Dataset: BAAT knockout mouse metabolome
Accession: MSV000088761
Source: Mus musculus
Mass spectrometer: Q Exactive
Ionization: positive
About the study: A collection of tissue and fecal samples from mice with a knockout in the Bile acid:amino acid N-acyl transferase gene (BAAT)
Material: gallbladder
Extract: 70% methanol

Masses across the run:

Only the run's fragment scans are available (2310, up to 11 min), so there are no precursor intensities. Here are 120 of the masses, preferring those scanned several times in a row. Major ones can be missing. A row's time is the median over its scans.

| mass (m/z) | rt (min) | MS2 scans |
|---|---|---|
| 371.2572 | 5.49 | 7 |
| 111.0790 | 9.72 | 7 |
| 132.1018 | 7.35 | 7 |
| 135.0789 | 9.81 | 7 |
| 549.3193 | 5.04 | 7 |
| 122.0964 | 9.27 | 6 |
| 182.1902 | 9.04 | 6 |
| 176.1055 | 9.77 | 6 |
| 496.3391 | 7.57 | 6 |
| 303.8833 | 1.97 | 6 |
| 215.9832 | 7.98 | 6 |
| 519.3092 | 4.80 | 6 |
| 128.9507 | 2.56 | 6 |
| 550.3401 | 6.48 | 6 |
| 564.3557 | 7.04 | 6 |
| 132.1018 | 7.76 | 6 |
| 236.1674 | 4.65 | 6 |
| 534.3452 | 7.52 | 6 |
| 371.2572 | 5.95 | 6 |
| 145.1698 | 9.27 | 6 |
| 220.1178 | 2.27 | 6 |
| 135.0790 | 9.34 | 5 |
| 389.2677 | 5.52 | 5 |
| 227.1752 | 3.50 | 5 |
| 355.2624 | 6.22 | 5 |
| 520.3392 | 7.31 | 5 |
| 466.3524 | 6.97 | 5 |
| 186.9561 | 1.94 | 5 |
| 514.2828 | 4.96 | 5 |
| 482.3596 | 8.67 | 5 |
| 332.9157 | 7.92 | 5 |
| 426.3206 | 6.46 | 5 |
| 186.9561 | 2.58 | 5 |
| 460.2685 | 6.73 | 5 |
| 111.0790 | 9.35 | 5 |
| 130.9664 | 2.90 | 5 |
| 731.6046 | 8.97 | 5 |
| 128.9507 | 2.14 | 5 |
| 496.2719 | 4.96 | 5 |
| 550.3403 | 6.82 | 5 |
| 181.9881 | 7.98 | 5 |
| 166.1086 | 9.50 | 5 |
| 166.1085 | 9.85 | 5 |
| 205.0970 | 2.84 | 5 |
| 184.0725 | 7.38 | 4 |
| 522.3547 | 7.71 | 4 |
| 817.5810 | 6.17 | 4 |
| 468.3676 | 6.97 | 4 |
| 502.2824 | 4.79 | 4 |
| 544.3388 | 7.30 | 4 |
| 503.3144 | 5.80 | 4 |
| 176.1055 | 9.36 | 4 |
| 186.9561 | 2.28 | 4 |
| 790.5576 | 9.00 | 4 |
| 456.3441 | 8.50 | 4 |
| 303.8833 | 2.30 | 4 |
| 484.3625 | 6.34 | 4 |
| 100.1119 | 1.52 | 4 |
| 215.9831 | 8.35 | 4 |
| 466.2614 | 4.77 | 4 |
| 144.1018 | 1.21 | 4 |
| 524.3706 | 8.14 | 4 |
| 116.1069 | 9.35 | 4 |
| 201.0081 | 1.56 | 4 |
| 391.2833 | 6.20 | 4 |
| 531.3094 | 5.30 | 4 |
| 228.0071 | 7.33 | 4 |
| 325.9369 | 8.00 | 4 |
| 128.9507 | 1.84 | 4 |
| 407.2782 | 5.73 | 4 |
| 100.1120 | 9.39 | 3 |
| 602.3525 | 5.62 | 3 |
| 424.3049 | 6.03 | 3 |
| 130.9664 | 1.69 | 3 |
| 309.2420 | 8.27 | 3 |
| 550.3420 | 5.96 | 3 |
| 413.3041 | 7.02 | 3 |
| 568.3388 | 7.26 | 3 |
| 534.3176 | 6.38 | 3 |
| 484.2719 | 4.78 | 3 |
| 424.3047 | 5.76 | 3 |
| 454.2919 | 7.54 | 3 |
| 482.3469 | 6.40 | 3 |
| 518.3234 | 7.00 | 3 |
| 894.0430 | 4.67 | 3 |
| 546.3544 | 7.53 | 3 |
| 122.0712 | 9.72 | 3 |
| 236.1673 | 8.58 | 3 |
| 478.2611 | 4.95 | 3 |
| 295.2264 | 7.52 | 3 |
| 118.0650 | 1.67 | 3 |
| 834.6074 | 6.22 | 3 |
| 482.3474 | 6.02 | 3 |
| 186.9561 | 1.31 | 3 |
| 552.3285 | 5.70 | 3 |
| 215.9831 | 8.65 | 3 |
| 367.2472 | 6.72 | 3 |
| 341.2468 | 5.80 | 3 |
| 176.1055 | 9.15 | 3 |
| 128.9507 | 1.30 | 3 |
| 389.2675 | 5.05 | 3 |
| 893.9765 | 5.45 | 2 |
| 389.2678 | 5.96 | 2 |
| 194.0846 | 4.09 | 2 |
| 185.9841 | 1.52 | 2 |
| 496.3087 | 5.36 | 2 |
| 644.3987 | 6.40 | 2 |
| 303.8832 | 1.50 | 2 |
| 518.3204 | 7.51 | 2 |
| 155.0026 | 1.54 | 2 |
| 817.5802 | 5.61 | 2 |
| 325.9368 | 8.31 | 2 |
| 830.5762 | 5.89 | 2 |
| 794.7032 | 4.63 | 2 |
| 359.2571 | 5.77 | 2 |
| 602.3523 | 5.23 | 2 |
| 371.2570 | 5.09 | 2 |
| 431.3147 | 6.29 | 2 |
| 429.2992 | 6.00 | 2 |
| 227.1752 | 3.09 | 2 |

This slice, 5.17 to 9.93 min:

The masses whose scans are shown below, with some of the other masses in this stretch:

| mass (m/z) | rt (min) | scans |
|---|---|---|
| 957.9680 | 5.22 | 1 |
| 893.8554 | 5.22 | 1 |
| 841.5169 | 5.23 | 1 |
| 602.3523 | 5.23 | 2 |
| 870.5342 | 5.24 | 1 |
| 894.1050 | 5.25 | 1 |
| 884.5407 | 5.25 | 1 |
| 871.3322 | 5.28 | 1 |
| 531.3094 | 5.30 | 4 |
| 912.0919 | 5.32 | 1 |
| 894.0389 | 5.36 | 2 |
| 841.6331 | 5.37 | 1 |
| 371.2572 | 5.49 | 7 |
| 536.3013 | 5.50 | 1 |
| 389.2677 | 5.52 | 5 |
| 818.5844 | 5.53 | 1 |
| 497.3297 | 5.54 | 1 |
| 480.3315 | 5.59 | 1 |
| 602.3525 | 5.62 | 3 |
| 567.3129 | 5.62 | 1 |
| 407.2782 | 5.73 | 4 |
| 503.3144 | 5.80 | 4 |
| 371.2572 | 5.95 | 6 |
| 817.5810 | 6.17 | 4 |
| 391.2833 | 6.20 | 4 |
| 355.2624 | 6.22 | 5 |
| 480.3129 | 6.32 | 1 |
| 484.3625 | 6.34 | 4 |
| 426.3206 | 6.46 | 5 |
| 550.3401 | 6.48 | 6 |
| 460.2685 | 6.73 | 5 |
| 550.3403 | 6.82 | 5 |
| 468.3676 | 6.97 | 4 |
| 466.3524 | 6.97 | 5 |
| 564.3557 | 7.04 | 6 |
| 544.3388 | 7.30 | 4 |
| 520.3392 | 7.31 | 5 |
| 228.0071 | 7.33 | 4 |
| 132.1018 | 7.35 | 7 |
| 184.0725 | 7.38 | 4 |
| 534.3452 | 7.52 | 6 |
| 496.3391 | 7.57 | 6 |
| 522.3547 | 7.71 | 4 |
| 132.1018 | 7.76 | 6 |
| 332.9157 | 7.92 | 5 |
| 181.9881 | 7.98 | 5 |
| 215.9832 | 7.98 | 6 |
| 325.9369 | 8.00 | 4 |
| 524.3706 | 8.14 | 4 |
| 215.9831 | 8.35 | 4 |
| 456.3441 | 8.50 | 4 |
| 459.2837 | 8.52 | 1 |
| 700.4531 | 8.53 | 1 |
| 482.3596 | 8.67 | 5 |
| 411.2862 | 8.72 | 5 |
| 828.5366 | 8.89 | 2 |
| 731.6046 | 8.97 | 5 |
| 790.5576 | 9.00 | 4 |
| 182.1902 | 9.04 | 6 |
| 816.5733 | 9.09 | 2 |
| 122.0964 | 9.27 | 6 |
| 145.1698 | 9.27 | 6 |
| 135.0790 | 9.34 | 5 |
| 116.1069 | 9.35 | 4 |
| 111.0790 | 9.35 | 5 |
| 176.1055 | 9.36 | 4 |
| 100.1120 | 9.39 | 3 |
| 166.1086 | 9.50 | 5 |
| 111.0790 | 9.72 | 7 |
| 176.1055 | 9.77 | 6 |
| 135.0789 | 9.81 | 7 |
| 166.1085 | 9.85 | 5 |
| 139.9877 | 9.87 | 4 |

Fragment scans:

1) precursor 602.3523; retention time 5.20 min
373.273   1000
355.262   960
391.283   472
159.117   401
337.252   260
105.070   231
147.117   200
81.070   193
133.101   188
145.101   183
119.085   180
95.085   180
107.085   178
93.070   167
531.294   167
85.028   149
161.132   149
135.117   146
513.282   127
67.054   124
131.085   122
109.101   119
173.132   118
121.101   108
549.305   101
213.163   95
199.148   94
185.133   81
Tentatively hyocholoyl-24-O-(beta-glucuronate), CC(CCC(=O)OC1OC(C(=O)O)C(O)C(O)C1O)C1CCC2C3C(O)C(O)C4CC(O)CCC4(C)C3CCC12C or a related isomer (C30H48O11, [M+NH4]+).
Ranked candidates for C30H48O11 [M+NH4]+: hyocholoyl-24-O-(beta-glucuronate), CC(CCC(=O)OC1OC(C(=O)O)C(O)C(O)C1O)C1CCC2C3C(O)C(O)C4CC(O)CCC4(C)C3CCC12C 0.09; CC(CCC(=O)O)C1CCC2C3C(OC4OC(C(=O)O)C(O)C(O)C4O)C(O)C4CC(O)CCC4(C)C3CCC12C 0.04; none of these 0.87
Peak assignments: 549.305 C30H45O9+ loss of 2 H2O + NH3; 531.294 C30H43O8+; 513.282 C30H41O7+; 391.283 C24H39O4+; 373.273 C24H37O3+; 213.163 C16H21+; 199.148 C15H19+; 185.133 C14H17+; 173.132 C13H17+; 161.132 C12H17+; 159.117 C12H15+; 147.117 C11H15+; 145.101 C11H13+; 135.117 C10H15+; 133.101 C10H13+; 131.085 C10H11+; 121.101 C9H13+; 119.085 C9H11+; 109.101 C8H13+; 107.085 C8H11+; 105.070 C8H9+; 95.085 C7H11+; 93.070 C7H9+; 85.028 C4H5O2+; 81.070 C6H9+; 67.054 C5H7+

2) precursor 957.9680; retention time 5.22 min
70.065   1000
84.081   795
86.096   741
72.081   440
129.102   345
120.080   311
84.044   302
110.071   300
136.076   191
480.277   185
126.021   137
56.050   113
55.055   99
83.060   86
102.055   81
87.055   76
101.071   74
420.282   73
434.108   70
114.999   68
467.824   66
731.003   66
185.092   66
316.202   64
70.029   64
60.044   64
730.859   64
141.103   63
Fragments with one fitting formula: 136.076 C8H10NO+, 129.102 C6H13N2O+, 120.080 C8H10N+, 110.071 C5H8N3+, 102.055 C4H8NO2+, 101.071 C4H9N2O+, 87.055 C3H7N2O+, 86.096 C5H12N+, 84.081 C5H10N+, 84.044 C4H6NO+, 83.060 C4H7N2+, 72.081 C4H10N+, 70.065 C4H8N+, 70.029 C3H4NO+, 60.044 C2H6NO+, 56.050 C3H6N+, 55.055 C4H7+. Commonly read as 136.076 (tyrosine immonium), 120.080 (phenylalanine immonium), 110.071 (histidine immonium), though other structures fit. No confident formula. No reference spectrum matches.

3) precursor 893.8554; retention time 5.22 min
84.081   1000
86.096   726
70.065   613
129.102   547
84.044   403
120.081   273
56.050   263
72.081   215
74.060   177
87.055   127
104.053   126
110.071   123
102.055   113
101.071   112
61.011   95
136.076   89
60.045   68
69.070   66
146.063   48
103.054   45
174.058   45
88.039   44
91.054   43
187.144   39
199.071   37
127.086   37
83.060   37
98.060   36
Fragments with one fitting formula: 136.076 C8H10NO+, 129.102 C6H13N2O+, 120.081 C8H10N+, 110.071 C5H8N3+, 102.055 C4H8NO2+, 101.071 C4H9N2O+, 87.055 C3H7N2O+, 86.096 C5H12N+, 84.081 C5H10N+, 84.044 C4H6NO+, 74.060 C3H8NO+, 72.081 C4H10N+, 70.065 C4H8N+, 69.070 C5H9+, 60.045 C2H6NO+, 56.050 C3H6N+. Commonly read as 120.081 (phenylalanine immonium), 86.096 (leucine or isoleucine immonium), 84.081 (lysine or pipecolate immonium), though other structures fit. No confident formula. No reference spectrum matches.

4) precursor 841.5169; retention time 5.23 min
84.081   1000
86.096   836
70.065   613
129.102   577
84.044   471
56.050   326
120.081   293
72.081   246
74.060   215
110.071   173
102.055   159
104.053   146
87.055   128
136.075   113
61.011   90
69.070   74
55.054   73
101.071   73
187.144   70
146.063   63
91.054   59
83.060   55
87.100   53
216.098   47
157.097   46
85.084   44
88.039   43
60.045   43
Fragments with one fitting formula: 136.075 C8H10NO+, 129.102 C6H13N2O+, 120.081 C8H10N+, 110.071 C5H8N3+, 102.055 C4H8NO2+, 101.071 C4H9N2O+, 91.054 C7H7+, 87.055 C3H7N2O+, 86.096 C5H12N+, 84.081 C5H10N+, 84.044 C4H6NO+, 83.060 C4H7N2+, 74.060 C3H8NO+, 72.081 C4H10N+, 70.065 C4H8N+, 69.070 C5H9+, 56.050 C3H6N+, 55.054 C4H7+. Commonly read as 120.081 (phenylalanine immonium), 110.071 (histidine immonium), 86.096 (leucine or isoleucine immonium), though other structures fit. No confident formula. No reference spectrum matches.

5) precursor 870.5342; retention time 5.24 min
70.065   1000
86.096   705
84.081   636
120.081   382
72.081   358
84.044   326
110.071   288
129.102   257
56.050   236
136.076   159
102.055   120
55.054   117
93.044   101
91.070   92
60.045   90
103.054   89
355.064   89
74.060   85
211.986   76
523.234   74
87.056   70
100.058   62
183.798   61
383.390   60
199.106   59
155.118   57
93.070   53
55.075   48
Fragments with one fitting formula: 155.118 C8H15N2O+, 136.076 C8H10NO+, 129.102 C6H13N2O+, 120.081 C8H10N+, 110.071 C5H8N3+, 103.054 C8H7+, 102.055 C4H8NO2+, 93.070 C7H9+, 93.044 C5H5N2+, 87.056 C3H7N2O+, 86.096 C5H12N+, 84.081 C5H10N+, 84.044 C4H6NO+, 74.060 C3H8NO+, 72.081 C4H10N+, 70.065 C4H8N+, 60.045 C2H6NO+, 56.050 C3H6N+, 55.054 C4H7+. Commonly read as 136.076 (tyrosine immonium), 120.081 (phenylalanine immonium), 110.071 (histidine immonium), though other structures fit. No confident formula. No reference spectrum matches.

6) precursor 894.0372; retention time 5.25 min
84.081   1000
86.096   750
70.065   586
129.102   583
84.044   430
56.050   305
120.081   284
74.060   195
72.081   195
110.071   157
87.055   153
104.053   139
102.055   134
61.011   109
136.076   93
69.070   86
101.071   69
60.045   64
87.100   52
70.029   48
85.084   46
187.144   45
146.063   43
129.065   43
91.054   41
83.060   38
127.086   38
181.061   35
Fragments with one fitting formula: 136.076 C8H10NO+, 129.102 C6H13N2O+, 120.081 C8H10N+, 110.071 C5H8N3+, 102.055 C4H8NO2+, 101.071 C4H9N2O+, 87.055 C3H7N2O+, 86.096 C5H12N+, 84.081 C5H10N+, 84.044 C4H6NO+, 74.060 C3H8NO+, 72.081 C4H10N+, 70.065 C4H8N+, 69.070 C5H9+, 60.045 C2H6NO+, 56.050 C3H6N+. Commonly read as 120.081 (phenylalanine immonium), 110.071 (histidine immonium), 86.096 (leucine or isoleucine immonium), though other structures fit. No confident formula. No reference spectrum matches.

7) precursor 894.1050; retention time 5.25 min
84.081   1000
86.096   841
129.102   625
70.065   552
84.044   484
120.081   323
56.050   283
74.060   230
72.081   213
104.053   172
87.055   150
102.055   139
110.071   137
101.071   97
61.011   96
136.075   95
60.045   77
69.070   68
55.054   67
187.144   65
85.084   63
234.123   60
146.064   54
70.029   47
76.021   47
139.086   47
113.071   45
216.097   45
Fragments with one fitting formula: 136.075 C8H10NO+, 129.102 C6H13N2O+, 120.081 C8H10N+, 110.071 C5H8N3+, 102.055 C4H8NO2+, 101.071 C4H9N2O+, 87.055 C3H7N2O+, 86.096 C5H12N+, 84.081 C5H10N+, 84.044 C4H6NO+, 74.060 C3H8NO+, 72.081 C4H10N+, 70.065 C4H8N+, 69.070 C5H9+, 60.045 C2H6NO+, 56.050 C3H6N+, 55.054 C4H7+. Commonly read as 120.081 (phenylalanine immonium), 86.096 (leucine or isoleucine immonium), 84.081 (lysine or pipecolate immonium), though other structures fit. No confident formula. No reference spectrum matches.

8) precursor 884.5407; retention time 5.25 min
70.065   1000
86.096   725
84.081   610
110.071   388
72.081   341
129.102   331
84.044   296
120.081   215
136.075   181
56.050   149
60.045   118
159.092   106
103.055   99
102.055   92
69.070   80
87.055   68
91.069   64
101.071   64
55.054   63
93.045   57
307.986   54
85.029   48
Fragments with one fitting formula: 159.092 C10H11N2+, 136.075 C8H10NO+, 129.102 C6H13N2O+, 120.081 C8H10N+, 110.071 C5H8N3+, 103.055 C8H7+, 102.055 C4H8NO2+, 101.071 C4H9N2O+, 93.045 C5H5N2+, 87.055 C3H7N2O+, 86.096 C5H12N+, 84.081 C5H10N+, 84.044 C4H6NO+, 72.081 C4H10N+, 70.065 C4H8N+, 69.070 C5H9+, 60.045 C2H6NO+, 56.050 C3H6N+, 55.054 C4H7+. Commonly read as 136.075 (tyrosine immonium), 120.081 (phenylalanine immonium), 110.071 (histidine immonium), though other structures fit. No confident formula. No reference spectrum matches.

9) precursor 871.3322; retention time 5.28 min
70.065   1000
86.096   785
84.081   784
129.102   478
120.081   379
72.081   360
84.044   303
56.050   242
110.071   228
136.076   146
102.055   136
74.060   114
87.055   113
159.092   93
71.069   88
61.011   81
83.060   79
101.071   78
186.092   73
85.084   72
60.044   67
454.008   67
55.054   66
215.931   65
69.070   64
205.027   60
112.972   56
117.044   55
Fragments with one fitting formula: 159.092 C10H11N2+, 136.076 C8H10NO+, 129.102 C6H13N2O+, 120.081 C8H10N+, 117.044 C7H5N2+, 110.071 C5H8N3+, 102.055 C4H8NO2+, 101.071 C4H9N2O+, 87.055 C3H7N2O+, 86.096 C5H12N+, 84.081 C5H10N+, 84.044 C4H6NO+, 83.060 C4H7N2+, 74.060 C3H8NO+, 72.081 C4H10N+, 70.065 C4H8N+, 69.070 C5H9+, 60.044 C2H6NO+, 56.050 C3H6N+, 55.054 C4H7+. Commonly read as 120.081 (phenylalanine immonium), 110.071 (histidine immonium), 86.096 (leucine or isoleucine immonium), though other structures fit. No confident formula. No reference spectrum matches.

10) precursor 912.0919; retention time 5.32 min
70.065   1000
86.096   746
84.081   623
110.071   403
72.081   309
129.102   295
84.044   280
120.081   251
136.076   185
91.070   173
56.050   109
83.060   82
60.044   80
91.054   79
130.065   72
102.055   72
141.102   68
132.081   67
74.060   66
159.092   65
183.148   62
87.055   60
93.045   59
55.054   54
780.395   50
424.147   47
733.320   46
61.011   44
Fragments with one fitting formula: 159.092 C10H11N2+, 141.102 C7H13N2O+, 132.081 C9H10N+, 130.065 C9H8N+, 129.102 C6H13N2O+, 120.081 C8H10N+, 110.071 C5H8N3+, 102.055 C4H8NO2+, 93.045 C5H5N2+, 91.054 C7H7+, 87.055 C3H7N2O+, 86.096 C5H12N+, 84.081 C5H10N+, 84.044 C4H6NO+, 83.060 C4H7N2+, 74.060 C3H8NO+, 72.081 C4H10N+, 70.065 C4H8N+, 60.044 C2H6NO+, 56.050 C3H6N+, 55.054 C4H7+. Commonly read as 120.081 (phenylalanine immonium), 110.071 (histidine immonium), 86.096 (leucine or isoleucine immonium), though other structures fit. No confident formula. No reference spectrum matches.

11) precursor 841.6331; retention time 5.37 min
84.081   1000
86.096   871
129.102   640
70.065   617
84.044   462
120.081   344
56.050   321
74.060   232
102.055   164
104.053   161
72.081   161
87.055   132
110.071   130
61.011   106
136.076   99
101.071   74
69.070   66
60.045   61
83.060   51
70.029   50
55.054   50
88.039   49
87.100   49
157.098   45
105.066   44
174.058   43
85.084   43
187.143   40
Fragments with one fitting formula: 136.076 C8H10NO+, 129.102 C6H13N2O+, 120.081 C8H10N+, 110.071 C5H8N3+, 102.055 C4H8NO2+, 101.071 C4H9N2O+, 87.055 C3H7N2O+, 86.096 C5H12N+, 84.081 C5H10N+, 84.044 C4H6NO+, 83.060 C4H7N2+, 74.060 C3H8NO+, 72.081 C4H10N+, 70.065 C4H8N+, 70.029 C3H4NO+, 69.070 C5H9+, 60.045 C2H6NO+, 56.050 C3H6N+, 55.054 C4H7+. Commonly read as 120.081 (phenylalanine immonium), 86.096 (leucine or isoleucine immonium), 84.081 (lysine or pipecolate immonium), though other structures fit. No confident formula. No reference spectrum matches.

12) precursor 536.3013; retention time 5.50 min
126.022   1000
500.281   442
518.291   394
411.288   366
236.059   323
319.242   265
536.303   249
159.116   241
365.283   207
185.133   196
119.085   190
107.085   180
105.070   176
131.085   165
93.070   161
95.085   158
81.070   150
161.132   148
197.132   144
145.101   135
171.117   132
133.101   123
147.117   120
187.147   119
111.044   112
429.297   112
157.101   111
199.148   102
C27H47NNaO6S+; most likely C27H47NO6S as [M+Na]+. No structure assigned. This ion alone may not settle the call.
Peak assignments: 536.303 C27H47NNaO6S+ precursor; 518.291 C27H45NNaO5S+ loss of H2O; 429.297 C25H42NaO4+ loss of C2H5NO2S; 411.288 C25H40NaO3+ loss of C2H7NO3S; 236.059 C8H14NO5S+; 199.148 C15H19+; 185.133 C14H17+; 171.117 C13H15+; 161.132 C12H17+; 159.116 C12H15+; 157.101 C12H13+; 147.117 C11H15+; 145.101 C11H13+; 133.101 C10H13+; 131.085 C10H11+; 126.022 C2H8NO3S+; 119.085 C9H11+; 111.044 C6H7O2+; 107.085 C8H11+; 105.070 C8H9+; 95.085 C7H11+; 93.070 C7H9+; 81.070 C6H9+

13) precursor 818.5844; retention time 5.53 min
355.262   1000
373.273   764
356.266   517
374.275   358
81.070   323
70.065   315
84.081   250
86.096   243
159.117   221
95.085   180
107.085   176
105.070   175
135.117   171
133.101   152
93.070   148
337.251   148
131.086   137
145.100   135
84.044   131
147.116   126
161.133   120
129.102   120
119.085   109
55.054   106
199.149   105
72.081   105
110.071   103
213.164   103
Fragments with one fitting formula: 161.133 C12H17+, 159.117 C12H15+, 147.116 C11H15+, 135.117 C10H15+, 133.101 C10H13+, 131.086 C10H11+, 129.102 C6H13N2O+, 119.085 C9H11+, 110.071 C5H8N3+, 107.085 C8H11+, 105.070 C8H9+, 95.085 C7H11+, 93.070 C7H9+, 86.096 C5H12N+, 84.081 C5H10N+, 84.044 C4H6NO+, 81.070 C6H9+, 72.081 C4H10N+, 70.065 C4H8N+, 55.054 C4H7+. Commonly read as 86.096 (leucine or isoleucine immonium), 84.081 (lysine or pipecolate immonium), 70.065 (proline immonium), though other structures fit. No confident formula. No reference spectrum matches.

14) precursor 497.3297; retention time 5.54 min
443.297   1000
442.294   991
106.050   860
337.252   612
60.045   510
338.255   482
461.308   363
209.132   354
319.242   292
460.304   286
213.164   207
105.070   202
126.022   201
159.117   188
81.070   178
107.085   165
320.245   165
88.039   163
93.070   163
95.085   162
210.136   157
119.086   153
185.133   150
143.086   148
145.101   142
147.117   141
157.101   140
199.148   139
Ion formula C27H46NO7+; adduct and structure open. What was isolated is the M+1 isotope of that ion.

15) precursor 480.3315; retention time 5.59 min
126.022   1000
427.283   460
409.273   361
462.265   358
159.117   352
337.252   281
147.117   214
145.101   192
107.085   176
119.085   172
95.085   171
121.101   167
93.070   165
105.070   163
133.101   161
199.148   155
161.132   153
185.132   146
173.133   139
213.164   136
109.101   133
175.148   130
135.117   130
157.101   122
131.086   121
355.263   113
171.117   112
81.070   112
Ion formula probably C27H46NO6+.
Ranked candidates for C27H42O6 [M+NH4]+: CC(CCC(=O)OCC=C=O)C1CCC2C3C(O)CC4CC(O)CCC4(C)C3CC(O)C12C 0.07; CC(CC(=O)OCC#CCO)C1CCC2C3C(O)CC4CC(O)CCC4(C)C3CC(O)C12C (in silico) 0.05; C=CC(=O)OC(=O)CCC(C)C1CCC2C3C(O)CC4CC(O)CCC4(C)C3CC(O)C12C (in silico) 0.05; none of these 0.83
Peak assignments: 427.283 C27H39O4+ loss of 2 H2O + NH3; 409.273 C27H37O3+; 355.263 C24H35O2+; 337.252 C24H33O+; 213.164 C16H21+; 199.148 C15H19+; 185.132 C14H17+; 175.148 C13H19+; 173.133 C13H17+; 171.117 C13H15+; 161.132 C12H17+; 159.117 C12H15+; 157.101 C12H13+; 147.117 C11H15+; 145.101 C11H13+; 135.117 C10H15+; 133.101 C10H13+; 131.086 C10H11+; 121.101 C9H13+; 119.085 C9H11+; 109.101 C8H13+; 107.085 C8H11+; 105.070 C8H9+; 95.085 C7H11+; 93.070 C7H9+; 81.070 C6H9+

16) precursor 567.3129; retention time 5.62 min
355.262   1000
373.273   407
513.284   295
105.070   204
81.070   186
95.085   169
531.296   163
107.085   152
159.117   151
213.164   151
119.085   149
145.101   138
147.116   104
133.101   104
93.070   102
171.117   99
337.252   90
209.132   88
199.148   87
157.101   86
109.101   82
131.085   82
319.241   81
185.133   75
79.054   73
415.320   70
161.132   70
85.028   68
Ion formula probably C30H47O10+. This ion alone may not settle the call.
Peak assignments: 531.296 C30H43O8+ loss of 2 H2O; 513.284 C30H41O7+ loss of 3 H2O; 415.320 C27H43O3+ loss of C3H4O7; 373.273 C24H37O3+ loss of C6H10O7; 355.262 C24H35O2+; 337.252 C24H33O+; 213.164 C16H21+; 209.132 C16H17+; 199.148 C15H19+; 185.133 C14H17+; 171.117 C13H15+; 161.132 C12H17+; 159.117 C12H15+; 157.101 C12H13+; 147.116 C11H15+; 145.101 C11H13+; 133.101 C10H13+; 131.085 C10H11+; 119.085 C9H11+; 109.101 C8H13+; 107.085 C8H11+; 105.070 C8H9+; 95.085 C7H11+; 93.070 C7H9+; 85.028 C4H5O2+; 81.070 C6H9+; 79.054 C6H7+

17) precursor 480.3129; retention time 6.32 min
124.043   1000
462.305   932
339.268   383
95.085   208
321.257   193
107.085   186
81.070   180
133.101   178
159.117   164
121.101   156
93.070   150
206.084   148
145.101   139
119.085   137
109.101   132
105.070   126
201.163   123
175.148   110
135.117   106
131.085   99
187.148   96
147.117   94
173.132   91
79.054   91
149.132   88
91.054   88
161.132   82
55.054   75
Ion formula C27H46NO4S+; adduct and structure open.
Peak assignments: 462.305 C27H44NO3S+ loss of H2O; 339.268 C24H35O+; 321.257 C24H33+; 206.084 C8H16NO3S+; 201.163 C15H21+; 187.148 C14H19+; 175.148 C13H19+; 173.132 C13H17+; 161.132 C12H17+; 159.117 C12H15+; 149.132 C11H17+; 147.117 C11H15+; 145.101 C11H13+; 135.117 C10H15+; 133.101 C10H13+; 131.085 C10H11+; 124.043 C3H10NO2S+; 121.101 C9H13+; 119.085 C9H11+; 109.101 C8H13+; 107.085 C8H11+; 105.070 C8H9+; 95.085 C7H11+; 93.070 C7H9+; 91.054 C7H7+; 81.070 C6H9+; 79.054 C6H7+; 55.054 C4H7+

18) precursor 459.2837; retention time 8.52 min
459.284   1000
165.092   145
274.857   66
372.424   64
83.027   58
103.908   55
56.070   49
Ion formula probably C22H45NaO6P+. This ion alone may not settle the call.

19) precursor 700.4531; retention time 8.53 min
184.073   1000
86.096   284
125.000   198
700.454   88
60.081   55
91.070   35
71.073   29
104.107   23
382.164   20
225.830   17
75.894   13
Tentative formulas, best first: C37H67NO9P+ 0.55. The first would be C37H66NO9P as [M+H]+. Under C37H67NO9P+: fragment formulas: 184.073 C5H15NO4P+, 125.000 C2H6O4P+, 86.096 C5H12N+, 60.081 C3H10N+. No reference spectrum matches.

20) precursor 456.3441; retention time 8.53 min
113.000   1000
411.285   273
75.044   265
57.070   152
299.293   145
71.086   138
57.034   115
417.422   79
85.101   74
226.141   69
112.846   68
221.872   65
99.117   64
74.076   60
C22H51NO6P+; most likely C22H47O6P as [M+NH4]+. No structure assigned. Class: Glycerophospholipids.
Ranked candidates for C22H47O6P [M+NH4]+: mLPA(O-18:0), CCCCCCCCCCCCCCCCCCOCC(O)COP(=O)(O)OC 0.20; CCCCCCCCCCCCCCCCOCC(O)COP(=O)(OC)OCC (in silico) 0.09; CCCCCCCCCCCCCCCCOCC(COP(=O)(O)OC)OCC (in silico) 0.04; none of these 0.67
Peak assignments: 411.285 C20H44O6P+ loss of C2H7N; 299.293 C19H39O2+; 113.000 CH6O4P+; 99.117 C7H15+; 85.101 C6H13+; 75.044 C3H7O2+; 71.086 C5H11+; 57.070 C4H9+; 57.034 C3H5O+

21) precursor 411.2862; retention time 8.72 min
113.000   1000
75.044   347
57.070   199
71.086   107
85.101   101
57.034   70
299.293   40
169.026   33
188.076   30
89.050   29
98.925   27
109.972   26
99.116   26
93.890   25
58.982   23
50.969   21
Tentatively mlpa(O-16:0), CCCCCCCCCCCCCCCCOCC(O)COP(=O)(O)OC or a related isomer (C20H43O6P, [M+H]+). Class: Glycerophospholipids.
Peak assignments: 299.293 C19H39O2+ loss of CH5O4P; 113.000 CH6O4P+; 85.101 C6H13+; 75.044 C3H7O2+; 71.086 C5H11+; 57.070 C4H9+; 57.034 C3H5O+

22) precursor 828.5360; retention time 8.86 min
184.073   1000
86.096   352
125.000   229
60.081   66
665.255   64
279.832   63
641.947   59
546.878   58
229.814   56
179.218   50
C44H79NO11P+; most likely C44H78NO11P as [M+H]+. No structure assigned.
Ranked candidates for C44H78NO11P [M+H]+: CCCCCC=CCC1C(=CC2OC2CCCC(=O)OC(COC(=O)CCCCCCCCCCCCCCC)COP(=O)([O-])OCC[N+](C)(C)C)C(=O)CC1O 0.46; CCCCCCCCCCCCCCCC(=O)OCC(COP(=O)([O-])OCC[N+](C)(C)C)OC(=O)CCCC=CCC1OC1C=C1C(=O)CC(O)C1CCCCC 0.04; CCCCCC=CCC1OC1C=C1C(=O)CC(O)C1CCCC(=O)OC(COC(=O)CCCCCCCCCCCCCCC)COP(=O)([O-])OCC[N+](C)(C)C 0.04; none of these 0.46
Peak assignments: 184.073 C5H15NO4P+; 125.000 C2H6O4P+; 86.096 C5H12N+; 60.081 C3H10N+

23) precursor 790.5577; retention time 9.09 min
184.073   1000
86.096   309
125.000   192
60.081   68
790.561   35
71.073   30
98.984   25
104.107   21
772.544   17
Tentatively the lipid PC 34:2;O2 (C42H80NO10P, [M+H]+).
Peak assignments: 790.561 C42H81NO10P+ precursor; 184.073 C5H15NO4P+; 125.000 C2H6O4P+; 86.096 C5H12N+; 60.081 C3H10N+

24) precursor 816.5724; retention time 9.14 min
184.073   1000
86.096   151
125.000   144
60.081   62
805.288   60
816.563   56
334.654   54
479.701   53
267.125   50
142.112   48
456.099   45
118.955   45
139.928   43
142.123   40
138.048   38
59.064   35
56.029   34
Ion formula probably C44H83NO10P+. Class: Glycerophospholipids.
Peak assignments: 184.073 C5H15NO4P+; 125.000 C2H6O4P+; 86.096 C5H12N+; 60.081 C3H10N+

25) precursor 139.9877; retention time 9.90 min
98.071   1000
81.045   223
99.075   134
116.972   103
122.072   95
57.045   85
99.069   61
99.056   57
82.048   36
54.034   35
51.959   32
No confident formula. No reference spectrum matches.

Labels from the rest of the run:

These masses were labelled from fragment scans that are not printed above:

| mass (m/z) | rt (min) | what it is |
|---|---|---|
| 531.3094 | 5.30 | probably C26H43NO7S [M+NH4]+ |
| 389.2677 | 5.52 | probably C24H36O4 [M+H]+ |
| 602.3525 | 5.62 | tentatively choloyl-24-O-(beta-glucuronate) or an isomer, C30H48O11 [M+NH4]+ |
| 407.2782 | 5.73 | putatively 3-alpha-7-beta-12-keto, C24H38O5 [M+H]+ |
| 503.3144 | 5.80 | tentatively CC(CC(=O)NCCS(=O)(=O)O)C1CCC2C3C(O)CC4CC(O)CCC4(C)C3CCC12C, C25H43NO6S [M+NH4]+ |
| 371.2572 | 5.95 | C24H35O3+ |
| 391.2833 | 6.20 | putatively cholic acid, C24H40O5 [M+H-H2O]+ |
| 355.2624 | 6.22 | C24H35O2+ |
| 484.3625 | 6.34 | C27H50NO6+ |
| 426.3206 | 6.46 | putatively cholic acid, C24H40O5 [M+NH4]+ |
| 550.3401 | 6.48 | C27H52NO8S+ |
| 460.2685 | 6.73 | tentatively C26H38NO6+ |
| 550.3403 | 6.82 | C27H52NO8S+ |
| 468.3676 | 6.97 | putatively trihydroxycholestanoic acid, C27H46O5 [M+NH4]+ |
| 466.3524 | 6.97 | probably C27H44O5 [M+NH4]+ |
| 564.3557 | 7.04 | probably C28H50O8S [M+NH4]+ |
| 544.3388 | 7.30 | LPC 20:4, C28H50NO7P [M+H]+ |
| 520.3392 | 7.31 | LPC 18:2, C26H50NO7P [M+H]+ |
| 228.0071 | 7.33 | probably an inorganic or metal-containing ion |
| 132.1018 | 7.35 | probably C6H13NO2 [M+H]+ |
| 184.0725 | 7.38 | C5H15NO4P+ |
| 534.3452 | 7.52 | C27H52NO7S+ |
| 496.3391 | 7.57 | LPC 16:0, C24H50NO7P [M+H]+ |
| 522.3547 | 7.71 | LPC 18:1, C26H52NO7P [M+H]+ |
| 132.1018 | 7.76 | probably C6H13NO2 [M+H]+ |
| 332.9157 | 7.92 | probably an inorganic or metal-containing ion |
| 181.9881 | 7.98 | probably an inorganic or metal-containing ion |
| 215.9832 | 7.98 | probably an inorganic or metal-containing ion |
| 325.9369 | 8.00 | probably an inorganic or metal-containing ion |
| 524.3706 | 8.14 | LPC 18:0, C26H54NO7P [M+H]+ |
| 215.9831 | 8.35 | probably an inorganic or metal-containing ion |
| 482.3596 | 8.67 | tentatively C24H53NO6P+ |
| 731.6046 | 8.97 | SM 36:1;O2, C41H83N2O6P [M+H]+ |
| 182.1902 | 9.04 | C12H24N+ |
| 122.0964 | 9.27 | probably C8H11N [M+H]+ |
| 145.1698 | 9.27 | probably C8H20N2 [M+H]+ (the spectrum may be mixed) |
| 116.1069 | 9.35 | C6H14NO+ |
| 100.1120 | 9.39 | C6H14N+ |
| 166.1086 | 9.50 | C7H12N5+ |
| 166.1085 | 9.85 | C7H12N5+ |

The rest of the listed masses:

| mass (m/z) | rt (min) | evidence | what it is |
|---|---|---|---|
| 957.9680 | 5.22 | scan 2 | unassigned |
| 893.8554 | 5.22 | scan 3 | unassigned |
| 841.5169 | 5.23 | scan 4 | unassigned |
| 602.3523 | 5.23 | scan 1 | tentatively hyocholoyl-24-O-(beta-glucuronate) or an isomer, C30H48O11 [M+NH4]+ |
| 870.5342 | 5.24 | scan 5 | unassigned |
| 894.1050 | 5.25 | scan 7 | unassigned |
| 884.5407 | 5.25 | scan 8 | unassigned |
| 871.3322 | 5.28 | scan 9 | unassigned |
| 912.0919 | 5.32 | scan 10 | unassigned |
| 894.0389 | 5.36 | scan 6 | unassigned |
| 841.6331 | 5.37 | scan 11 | unassigned |
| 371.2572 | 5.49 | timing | probably [M+H-H2O]+ of the molecule that gives 389.2677 (C24H36O4) |
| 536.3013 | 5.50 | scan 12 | probably C27H47NO6S [M+Na]+ |
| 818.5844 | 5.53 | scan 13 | unassigned |
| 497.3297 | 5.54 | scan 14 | perhaps an isotope peak of C27H46NO7+ |
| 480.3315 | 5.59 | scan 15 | tentatively C27H46NO6+ |
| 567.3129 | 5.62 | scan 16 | tentatively C30H47O10+ |
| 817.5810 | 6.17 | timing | probably [2M+H]+ of the molecule that gives 391.2833 (putatively cholic acid) |
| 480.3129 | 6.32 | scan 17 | C27H46NO4S+ |
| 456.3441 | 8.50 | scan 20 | probably C22H47O6P [M+NH4]+ |
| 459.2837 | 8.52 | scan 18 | tentatively C22H45NaO6P+ |
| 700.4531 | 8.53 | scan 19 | unassigned |
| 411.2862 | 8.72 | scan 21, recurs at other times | tentatively mlpa(O-16:0) or an isomer, C20H43O6P [M+H]+ (perhaps background, or a peak's tail) |
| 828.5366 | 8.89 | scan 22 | probably C44H78NO11P [M+H]+ |
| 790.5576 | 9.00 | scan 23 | tentatively PC 34:2;O2, C42H80NO10P [M+H]+ |
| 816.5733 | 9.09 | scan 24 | tentatively C44H83NO10P+ |
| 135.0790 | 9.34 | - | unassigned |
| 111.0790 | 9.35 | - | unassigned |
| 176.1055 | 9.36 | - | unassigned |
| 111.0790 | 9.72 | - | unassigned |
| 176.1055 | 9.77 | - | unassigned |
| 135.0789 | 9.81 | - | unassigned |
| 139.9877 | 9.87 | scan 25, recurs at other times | unassigned (perhaps background, or a peak's tail) |

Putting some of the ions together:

- At 5.52 min, 2 masses probably come from one molecule, C24H36O4: 389.2677 [M+H]+ and 371.2572 [M+H-H2O]+.
- At 6.20 min, 2 masses probably come from one molecule, putatively cholic acid (C24H40O5): 391.2833 [M+H-H2O]+ and 817.5810 [2M+H]+.